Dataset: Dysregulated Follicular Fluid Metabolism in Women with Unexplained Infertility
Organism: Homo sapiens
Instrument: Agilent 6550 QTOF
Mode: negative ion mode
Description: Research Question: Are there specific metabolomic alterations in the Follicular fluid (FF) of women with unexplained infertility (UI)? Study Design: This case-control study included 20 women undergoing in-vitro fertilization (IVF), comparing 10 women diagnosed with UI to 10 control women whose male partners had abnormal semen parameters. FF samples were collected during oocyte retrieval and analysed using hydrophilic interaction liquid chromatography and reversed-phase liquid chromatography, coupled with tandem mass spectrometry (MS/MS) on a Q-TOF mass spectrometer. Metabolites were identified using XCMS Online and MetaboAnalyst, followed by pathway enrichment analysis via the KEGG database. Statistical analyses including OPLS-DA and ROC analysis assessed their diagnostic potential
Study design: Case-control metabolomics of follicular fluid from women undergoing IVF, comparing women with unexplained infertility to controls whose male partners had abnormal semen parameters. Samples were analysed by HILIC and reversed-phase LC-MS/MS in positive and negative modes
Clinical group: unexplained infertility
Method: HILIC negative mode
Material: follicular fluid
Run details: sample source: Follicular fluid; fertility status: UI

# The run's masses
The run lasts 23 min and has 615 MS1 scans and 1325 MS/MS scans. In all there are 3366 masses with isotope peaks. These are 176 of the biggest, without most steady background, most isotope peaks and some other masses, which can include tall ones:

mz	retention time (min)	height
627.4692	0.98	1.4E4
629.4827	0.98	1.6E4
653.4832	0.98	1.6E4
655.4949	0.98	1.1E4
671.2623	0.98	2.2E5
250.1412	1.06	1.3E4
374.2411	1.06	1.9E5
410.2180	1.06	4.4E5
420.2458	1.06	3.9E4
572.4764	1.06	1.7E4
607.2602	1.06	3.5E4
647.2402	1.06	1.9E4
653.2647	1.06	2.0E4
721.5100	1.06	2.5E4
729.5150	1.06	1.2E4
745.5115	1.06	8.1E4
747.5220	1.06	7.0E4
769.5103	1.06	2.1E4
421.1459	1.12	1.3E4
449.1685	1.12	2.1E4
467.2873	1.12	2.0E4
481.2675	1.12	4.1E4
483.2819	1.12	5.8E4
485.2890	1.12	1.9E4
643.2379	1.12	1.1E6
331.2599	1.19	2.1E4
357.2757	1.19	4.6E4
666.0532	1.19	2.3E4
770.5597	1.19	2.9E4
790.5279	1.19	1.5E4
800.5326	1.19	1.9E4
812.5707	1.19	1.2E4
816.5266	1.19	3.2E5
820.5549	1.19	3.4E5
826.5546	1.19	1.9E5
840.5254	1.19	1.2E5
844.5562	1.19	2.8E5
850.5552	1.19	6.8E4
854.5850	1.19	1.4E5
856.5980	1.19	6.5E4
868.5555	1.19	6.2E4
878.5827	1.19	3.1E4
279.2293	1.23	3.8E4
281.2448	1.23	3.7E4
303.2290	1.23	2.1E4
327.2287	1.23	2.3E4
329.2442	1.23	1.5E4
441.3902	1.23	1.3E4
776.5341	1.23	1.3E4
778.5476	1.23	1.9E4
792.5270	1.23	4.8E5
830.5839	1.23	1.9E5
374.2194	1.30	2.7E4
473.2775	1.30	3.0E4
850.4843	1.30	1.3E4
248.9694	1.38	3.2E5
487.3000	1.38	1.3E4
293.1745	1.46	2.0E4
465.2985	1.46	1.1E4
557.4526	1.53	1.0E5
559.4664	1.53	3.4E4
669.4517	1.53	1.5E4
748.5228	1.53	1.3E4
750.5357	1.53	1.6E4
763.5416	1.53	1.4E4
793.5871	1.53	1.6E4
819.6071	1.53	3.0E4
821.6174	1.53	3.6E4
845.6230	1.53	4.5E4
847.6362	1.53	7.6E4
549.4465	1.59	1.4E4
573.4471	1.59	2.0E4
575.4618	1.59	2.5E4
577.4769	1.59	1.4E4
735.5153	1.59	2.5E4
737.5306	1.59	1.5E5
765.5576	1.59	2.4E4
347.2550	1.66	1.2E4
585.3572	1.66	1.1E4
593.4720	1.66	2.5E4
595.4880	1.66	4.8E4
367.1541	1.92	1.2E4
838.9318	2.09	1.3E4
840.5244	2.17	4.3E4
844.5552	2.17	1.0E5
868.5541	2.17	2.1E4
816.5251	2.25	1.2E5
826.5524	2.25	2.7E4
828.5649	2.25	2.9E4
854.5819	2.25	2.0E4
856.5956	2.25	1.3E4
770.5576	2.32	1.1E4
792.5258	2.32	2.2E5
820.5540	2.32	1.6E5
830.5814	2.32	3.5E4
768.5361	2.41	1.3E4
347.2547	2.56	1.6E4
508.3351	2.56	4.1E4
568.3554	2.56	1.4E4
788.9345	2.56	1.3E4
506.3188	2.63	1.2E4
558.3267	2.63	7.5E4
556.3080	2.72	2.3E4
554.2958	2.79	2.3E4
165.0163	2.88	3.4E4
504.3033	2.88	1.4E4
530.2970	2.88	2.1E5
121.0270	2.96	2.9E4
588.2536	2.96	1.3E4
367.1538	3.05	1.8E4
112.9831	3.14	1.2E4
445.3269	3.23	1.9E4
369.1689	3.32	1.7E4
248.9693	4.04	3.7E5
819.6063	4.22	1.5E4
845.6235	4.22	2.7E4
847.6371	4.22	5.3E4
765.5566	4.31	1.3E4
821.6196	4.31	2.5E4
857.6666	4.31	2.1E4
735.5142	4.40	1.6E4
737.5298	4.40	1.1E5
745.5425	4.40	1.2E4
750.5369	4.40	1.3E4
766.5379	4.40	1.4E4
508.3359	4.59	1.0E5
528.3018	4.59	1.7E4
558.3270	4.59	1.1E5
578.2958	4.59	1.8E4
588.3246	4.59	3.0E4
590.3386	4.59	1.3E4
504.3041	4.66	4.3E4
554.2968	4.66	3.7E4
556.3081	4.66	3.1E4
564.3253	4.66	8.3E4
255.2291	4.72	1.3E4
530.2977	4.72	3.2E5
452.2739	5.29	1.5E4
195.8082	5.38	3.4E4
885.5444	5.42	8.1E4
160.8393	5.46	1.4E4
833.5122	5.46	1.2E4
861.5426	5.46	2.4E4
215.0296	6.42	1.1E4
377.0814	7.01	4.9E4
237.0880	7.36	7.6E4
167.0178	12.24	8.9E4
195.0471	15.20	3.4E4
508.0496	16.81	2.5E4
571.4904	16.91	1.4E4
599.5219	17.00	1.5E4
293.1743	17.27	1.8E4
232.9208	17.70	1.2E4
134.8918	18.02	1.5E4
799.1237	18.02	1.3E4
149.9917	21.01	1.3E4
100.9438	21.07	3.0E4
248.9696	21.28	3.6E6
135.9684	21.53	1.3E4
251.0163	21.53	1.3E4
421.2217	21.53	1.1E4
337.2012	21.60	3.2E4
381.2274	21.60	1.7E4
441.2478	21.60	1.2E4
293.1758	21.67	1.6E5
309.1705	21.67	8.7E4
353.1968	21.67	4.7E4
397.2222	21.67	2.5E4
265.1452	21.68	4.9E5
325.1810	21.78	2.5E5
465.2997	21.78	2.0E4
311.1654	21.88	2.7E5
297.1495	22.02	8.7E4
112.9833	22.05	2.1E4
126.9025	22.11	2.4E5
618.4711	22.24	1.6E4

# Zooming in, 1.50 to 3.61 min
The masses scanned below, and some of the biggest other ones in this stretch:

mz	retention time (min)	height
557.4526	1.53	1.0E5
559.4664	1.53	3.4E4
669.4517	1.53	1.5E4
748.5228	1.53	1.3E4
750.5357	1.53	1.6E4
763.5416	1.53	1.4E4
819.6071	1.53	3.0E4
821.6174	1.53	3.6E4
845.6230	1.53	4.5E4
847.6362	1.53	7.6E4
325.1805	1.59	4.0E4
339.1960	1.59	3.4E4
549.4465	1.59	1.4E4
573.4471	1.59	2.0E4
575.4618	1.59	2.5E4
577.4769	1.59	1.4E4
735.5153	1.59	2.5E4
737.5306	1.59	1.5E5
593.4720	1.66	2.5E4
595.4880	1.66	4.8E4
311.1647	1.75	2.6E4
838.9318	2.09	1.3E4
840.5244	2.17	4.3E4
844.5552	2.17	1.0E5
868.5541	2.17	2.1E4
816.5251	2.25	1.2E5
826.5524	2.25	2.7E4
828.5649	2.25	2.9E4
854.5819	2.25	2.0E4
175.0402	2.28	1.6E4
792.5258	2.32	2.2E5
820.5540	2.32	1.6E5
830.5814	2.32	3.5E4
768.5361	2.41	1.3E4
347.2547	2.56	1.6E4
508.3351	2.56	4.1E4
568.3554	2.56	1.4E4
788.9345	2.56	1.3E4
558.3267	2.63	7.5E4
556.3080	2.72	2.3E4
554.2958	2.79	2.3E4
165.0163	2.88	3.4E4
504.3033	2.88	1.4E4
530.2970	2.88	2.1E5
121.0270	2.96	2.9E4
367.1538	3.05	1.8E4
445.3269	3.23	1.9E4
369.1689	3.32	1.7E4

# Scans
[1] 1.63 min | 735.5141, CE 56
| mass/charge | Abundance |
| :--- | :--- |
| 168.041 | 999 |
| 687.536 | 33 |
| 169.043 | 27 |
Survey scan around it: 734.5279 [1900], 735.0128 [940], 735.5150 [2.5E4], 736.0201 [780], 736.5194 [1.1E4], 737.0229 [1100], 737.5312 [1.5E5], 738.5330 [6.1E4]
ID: Best ion formula, uncertain: C39H77ClN2O6P-.

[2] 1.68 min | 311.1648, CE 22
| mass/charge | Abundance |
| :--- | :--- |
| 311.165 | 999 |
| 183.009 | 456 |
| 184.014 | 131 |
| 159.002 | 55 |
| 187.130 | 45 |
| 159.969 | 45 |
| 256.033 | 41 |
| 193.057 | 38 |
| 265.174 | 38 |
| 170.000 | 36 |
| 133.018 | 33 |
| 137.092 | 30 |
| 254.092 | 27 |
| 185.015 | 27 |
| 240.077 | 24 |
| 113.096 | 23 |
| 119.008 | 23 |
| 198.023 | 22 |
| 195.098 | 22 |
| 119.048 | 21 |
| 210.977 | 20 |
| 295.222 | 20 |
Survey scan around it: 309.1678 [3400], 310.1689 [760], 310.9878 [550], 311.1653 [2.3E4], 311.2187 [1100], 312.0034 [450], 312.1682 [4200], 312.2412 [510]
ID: Composition C17H27O3S-; not identified further. This scan alone may not settle the call.

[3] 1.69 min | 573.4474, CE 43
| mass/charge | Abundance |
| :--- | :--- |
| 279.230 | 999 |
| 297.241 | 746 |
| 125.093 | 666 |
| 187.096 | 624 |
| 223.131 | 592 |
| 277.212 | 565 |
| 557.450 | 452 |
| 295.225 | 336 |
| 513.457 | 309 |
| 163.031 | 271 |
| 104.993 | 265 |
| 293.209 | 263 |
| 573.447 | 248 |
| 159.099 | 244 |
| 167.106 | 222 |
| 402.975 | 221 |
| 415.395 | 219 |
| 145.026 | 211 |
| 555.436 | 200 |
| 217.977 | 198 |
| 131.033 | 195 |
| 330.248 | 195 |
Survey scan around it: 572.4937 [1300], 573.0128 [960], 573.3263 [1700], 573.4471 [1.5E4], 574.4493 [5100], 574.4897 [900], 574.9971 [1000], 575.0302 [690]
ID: Best ion formula, uncertain: C36H61O5-. Some main peaks are unassigned, so the spectrum may be mixed.

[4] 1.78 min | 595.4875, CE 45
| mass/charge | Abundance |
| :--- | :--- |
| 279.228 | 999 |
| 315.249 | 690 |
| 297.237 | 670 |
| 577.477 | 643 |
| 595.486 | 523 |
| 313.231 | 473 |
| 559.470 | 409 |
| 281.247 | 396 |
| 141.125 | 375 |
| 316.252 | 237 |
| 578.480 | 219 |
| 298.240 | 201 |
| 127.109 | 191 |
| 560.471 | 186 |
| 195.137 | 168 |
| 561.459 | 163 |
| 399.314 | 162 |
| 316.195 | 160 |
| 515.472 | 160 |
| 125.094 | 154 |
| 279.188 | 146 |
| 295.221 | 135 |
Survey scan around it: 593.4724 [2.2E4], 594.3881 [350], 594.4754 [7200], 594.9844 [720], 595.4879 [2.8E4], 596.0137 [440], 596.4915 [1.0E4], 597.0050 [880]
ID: Losses from the precursor: H2O to 577.477. No formula scored well. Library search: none.

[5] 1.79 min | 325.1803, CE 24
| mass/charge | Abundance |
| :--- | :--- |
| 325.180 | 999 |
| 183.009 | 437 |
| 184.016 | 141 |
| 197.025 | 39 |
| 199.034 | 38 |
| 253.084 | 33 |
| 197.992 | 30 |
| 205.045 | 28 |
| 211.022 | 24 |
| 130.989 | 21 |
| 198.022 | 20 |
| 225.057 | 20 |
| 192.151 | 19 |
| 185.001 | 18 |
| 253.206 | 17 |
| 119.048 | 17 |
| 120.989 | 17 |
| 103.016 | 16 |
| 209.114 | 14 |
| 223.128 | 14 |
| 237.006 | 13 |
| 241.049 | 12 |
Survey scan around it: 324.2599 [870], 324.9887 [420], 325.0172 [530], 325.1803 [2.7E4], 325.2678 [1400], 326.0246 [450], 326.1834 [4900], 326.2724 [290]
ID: Reads as iron adduct ion (FeC12H33N2O4-).

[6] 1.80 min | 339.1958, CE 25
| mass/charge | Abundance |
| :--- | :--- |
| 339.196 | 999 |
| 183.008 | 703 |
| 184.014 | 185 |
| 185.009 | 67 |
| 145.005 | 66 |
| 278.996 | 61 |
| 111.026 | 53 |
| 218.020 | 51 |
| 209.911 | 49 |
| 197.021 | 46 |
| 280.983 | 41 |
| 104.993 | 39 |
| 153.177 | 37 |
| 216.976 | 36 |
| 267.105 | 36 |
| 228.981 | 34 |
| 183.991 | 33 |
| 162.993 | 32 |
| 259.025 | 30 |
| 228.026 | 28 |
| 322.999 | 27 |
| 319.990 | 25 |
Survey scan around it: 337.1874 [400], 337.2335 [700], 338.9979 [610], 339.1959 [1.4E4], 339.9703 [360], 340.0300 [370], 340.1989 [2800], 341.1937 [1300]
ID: Best ion formula, uncertain: C22H27O3-. This scan alone may not settle the call.

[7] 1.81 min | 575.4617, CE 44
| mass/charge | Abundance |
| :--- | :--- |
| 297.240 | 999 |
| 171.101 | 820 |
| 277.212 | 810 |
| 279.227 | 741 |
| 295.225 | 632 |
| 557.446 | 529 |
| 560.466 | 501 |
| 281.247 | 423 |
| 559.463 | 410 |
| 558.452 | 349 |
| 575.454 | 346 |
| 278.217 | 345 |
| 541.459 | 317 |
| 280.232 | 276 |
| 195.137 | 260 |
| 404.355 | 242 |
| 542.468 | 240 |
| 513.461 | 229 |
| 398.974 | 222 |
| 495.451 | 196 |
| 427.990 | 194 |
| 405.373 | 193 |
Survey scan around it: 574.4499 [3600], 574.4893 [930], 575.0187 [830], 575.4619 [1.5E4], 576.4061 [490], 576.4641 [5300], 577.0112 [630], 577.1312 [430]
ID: Ranked ion formulas (unconfirmed): C31H63N2O7-, score 0.09. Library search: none.

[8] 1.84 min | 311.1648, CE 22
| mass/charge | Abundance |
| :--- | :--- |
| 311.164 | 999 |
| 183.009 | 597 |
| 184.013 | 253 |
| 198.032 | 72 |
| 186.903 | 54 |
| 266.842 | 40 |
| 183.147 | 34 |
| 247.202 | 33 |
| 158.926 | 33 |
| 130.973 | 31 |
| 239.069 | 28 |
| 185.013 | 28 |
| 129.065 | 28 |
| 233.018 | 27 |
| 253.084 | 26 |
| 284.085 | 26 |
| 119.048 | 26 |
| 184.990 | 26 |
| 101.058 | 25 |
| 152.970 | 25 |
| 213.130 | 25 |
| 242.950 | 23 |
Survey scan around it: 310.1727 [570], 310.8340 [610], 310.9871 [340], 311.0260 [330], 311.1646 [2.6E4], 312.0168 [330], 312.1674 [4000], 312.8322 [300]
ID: Composition C17H27O3S-; not identified further. This scan alone may not settle the call.

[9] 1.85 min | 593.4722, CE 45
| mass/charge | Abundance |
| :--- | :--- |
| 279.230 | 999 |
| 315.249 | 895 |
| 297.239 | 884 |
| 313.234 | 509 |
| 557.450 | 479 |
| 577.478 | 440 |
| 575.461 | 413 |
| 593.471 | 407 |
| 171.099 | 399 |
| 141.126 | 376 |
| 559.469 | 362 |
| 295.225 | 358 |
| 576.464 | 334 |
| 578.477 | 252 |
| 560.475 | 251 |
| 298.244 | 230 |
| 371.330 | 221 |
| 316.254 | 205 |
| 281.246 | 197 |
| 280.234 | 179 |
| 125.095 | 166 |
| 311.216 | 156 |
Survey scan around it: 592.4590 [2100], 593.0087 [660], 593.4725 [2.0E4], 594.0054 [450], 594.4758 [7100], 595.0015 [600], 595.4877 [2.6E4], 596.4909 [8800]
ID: Losses from the precursor: H2O to 575.461, 2 H2O to 557.450. No formula scored well. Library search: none.

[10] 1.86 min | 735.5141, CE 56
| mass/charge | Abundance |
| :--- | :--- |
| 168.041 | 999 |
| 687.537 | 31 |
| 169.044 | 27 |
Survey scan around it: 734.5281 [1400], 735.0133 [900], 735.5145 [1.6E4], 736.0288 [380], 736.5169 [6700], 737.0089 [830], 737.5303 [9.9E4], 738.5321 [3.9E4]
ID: Best ion formula, uncertain: C39H77ClN2O6P-.

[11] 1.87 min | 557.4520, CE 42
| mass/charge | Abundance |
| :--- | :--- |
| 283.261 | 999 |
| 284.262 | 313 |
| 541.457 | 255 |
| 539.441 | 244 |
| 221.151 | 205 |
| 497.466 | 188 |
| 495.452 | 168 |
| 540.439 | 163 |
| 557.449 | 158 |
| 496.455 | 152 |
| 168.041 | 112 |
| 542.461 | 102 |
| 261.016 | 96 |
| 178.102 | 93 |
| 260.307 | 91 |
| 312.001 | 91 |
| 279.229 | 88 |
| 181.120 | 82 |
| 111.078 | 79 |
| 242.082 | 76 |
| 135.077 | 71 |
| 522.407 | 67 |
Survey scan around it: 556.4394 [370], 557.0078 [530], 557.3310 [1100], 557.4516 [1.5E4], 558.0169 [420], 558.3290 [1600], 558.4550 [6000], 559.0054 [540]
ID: Best ion formula, uncertain: C36H61O4-.
Fragment ions: 168.041: C8H8O4-•; 279.229: C18H31O2-; 283.261: C18H35O2-; 495.452: C35H59O- loss of CH2O3; 539.441: C36H59O3- loss of H2O; 557.449: precursor

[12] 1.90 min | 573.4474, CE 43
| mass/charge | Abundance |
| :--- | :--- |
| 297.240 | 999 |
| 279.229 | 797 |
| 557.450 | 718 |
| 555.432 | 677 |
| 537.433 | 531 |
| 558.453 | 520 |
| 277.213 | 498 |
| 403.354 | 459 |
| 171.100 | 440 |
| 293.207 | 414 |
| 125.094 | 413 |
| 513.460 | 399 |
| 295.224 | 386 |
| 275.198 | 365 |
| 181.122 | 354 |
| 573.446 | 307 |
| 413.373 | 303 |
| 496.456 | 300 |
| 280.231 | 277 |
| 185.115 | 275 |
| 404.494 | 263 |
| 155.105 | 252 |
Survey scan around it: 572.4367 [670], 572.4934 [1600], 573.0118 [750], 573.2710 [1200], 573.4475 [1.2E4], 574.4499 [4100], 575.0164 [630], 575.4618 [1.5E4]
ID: Best ion formula, uncertain: C36H61O5-. This scan alone may not settle the call. Some main peaks are unassigned, so the spectrum may be mixed.

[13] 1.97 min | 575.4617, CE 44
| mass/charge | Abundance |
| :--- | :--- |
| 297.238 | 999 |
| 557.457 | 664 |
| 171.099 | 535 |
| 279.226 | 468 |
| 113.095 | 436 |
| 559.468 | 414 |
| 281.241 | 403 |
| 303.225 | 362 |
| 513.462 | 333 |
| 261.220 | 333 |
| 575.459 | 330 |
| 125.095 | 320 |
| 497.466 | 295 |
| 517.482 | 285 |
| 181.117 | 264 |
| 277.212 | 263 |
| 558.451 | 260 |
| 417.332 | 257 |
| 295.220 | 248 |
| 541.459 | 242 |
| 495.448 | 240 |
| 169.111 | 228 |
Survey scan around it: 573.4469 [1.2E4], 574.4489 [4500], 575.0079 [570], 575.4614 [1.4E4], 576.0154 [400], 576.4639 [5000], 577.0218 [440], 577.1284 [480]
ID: Best ion formula, uncertain: C36H63O5-. This scan alone may not settle the call. Some main peaks are unassigned, so the spectrum may be mixed.

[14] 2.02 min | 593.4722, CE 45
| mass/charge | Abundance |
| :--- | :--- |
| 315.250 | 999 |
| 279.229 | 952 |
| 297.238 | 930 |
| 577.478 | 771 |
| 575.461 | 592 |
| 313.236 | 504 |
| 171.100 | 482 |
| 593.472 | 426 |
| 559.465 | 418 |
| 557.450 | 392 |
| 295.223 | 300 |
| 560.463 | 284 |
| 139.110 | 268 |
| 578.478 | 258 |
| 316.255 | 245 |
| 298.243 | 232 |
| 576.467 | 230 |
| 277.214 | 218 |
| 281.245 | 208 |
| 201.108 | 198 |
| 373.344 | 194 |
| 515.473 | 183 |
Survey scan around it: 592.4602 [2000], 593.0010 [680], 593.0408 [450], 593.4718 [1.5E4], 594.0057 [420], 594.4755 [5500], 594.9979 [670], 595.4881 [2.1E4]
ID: Losses from the precursor: H2O to 575.461, 2 H2O to 557.450. No formula scored well. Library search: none.

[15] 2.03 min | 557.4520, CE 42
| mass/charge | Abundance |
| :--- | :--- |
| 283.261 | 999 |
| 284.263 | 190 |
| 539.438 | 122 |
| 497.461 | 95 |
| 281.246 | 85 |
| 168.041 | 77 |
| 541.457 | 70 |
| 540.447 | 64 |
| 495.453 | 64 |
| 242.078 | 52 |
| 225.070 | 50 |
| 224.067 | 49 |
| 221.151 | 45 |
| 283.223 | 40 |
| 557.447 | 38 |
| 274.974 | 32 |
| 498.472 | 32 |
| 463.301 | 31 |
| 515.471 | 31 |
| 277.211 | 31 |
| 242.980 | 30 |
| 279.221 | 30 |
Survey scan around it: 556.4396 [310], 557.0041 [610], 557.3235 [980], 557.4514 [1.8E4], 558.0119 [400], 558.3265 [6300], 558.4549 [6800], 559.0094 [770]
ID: Ranked ion formulas (unconfirmed): C31H61N2O6-, score 0.15. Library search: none.

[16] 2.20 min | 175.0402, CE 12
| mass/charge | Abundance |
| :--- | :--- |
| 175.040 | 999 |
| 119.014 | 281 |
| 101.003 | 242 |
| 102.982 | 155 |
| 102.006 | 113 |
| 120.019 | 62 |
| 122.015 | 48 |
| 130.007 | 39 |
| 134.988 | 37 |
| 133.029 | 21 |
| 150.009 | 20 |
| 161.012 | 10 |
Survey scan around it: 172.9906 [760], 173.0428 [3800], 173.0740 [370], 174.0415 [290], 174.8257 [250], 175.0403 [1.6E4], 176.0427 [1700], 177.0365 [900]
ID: Reads as calcium adduct ion (CaC4H11N2O3-). This scan alone may not settle the call.

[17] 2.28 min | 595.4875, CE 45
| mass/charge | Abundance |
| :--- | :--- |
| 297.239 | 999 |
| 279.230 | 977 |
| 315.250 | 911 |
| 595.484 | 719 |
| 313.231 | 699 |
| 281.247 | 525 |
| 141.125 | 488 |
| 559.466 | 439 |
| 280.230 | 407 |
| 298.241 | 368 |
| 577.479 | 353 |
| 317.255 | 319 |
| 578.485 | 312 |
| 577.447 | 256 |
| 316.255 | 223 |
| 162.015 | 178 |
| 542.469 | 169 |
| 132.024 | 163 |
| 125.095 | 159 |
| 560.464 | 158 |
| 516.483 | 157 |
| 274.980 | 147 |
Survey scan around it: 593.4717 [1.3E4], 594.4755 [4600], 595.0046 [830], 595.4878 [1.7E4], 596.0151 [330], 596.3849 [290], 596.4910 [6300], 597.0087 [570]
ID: Possibly a dimer of the ion at 297.239. Losses from the precursor: H2O to 577.479, 2 H2O to 559.466. No formula scored well. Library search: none.

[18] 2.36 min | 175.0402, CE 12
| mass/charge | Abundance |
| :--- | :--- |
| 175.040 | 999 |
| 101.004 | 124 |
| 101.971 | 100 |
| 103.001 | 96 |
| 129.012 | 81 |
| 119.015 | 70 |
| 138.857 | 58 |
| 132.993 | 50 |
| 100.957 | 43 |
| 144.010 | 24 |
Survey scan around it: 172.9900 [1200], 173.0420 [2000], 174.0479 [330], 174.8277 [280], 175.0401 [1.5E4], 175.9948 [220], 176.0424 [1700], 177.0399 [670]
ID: Reads as calcium adduct ion (CaC4H11N2O3-). This scan alone may not settle the call.

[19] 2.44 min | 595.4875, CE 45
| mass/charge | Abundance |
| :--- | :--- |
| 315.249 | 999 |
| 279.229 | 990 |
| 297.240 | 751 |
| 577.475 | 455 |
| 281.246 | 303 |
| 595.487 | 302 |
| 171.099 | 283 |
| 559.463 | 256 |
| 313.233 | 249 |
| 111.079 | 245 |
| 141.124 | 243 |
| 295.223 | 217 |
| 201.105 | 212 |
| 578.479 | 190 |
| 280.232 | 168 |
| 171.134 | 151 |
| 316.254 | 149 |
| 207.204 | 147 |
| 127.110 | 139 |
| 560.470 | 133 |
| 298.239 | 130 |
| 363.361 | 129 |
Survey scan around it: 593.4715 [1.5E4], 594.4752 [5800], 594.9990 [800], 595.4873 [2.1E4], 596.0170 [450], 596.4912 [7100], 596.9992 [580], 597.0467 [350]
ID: Possibly a dimer of the ion at 297.240. Losses from the precursor: H2O to 577.475. No formula scored well. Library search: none.

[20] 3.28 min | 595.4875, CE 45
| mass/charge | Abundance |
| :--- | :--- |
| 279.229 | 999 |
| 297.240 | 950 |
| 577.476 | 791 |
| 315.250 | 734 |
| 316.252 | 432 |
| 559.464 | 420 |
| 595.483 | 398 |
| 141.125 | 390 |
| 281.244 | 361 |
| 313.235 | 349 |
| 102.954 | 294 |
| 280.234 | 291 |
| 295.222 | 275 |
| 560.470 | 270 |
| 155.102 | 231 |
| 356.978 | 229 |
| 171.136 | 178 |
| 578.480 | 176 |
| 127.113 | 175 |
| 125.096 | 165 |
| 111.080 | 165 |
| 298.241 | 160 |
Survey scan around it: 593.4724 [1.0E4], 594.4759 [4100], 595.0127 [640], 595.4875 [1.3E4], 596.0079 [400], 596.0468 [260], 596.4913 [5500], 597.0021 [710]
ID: Possibly a dimer of the ion at 297.240. Losses from the precursor: H2O to 577.476, 2 H2O to 559.464. Small ions: 127.113 C8H15O-. No formula scored well. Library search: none.

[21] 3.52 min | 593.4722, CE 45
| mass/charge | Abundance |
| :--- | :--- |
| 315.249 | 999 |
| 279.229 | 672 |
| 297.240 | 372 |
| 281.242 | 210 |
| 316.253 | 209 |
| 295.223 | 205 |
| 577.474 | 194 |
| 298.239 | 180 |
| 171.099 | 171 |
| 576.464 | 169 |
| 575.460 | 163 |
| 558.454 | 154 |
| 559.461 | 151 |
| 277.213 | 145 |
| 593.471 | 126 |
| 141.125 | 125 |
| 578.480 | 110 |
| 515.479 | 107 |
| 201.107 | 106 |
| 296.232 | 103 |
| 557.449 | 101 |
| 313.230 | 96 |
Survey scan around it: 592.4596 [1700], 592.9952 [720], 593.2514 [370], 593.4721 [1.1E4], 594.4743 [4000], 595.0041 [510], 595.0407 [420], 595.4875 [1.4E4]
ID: Losses from the precursor: H2O to 575.460, 2 H2O to 557.449. No formula scored well. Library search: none.

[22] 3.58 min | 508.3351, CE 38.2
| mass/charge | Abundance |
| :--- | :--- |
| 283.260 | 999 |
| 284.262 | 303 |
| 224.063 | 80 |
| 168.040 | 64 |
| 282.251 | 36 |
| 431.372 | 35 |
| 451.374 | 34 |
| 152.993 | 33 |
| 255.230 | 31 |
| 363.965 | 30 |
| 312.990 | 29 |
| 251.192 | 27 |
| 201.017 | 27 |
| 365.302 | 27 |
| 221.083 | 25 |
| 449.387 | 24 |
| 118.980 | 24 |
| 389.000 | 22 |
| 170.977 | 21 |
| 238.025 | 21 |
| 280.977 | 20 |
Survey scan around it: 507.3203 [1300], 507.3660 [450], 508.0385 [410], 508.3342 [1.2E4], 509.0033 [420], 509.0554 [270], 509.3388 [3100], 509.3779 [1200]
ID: Composition C25H51NO7P-; not identified further. This scan alone may not settle the call.

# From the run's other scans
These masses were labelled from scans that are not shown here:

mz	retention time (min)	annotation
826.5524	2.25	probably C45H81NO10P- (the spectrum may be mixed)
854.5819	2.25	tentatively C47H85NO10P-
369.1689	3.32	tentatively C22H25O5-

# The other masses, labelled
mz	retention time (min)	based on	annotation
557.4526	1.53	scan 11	tentatively C36H61O4-
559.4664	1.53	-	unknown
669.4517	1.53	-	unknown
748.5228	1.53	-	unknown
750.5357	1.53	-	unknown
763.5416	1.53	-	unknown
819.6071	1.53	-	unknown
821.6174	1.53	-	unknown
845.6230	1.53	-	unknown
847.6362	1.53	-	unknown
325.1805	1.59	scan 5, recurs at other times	probably an iron adduct ion (perhaps background, or a peak's tail)
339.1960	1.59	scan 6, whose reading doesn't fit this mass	unknown
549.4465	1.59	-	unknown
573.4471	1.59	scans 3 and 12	tentatively C36H61O5- (the spectrum may be mixed)
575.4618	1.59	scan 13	tentatively C36H63O5- (the spectrum may be mixed)
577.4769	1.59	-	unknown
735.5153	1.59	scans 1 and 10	tentatively C39H77ClN2O6P-
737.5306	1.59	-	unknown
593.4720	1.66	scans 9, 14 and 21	unknown
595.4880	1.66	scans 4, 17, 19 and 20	unknown
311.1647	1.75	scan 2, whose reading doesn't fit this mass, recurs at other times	unknown (perhaps background, or a peak's tail)
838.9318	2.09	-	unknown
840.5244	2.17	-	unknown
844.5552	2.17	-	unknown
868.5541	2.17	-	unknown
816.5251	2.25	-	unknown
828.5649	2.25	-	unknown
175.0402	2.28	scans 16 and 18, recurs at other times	probably a calcium adduct ion (perhaps background, or a peak's tail)
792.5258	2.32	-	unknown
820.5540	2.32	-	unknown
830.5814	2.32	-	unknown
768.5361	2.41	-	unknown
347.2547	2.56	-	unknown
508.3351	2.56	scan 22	probably C25H51NO7P-
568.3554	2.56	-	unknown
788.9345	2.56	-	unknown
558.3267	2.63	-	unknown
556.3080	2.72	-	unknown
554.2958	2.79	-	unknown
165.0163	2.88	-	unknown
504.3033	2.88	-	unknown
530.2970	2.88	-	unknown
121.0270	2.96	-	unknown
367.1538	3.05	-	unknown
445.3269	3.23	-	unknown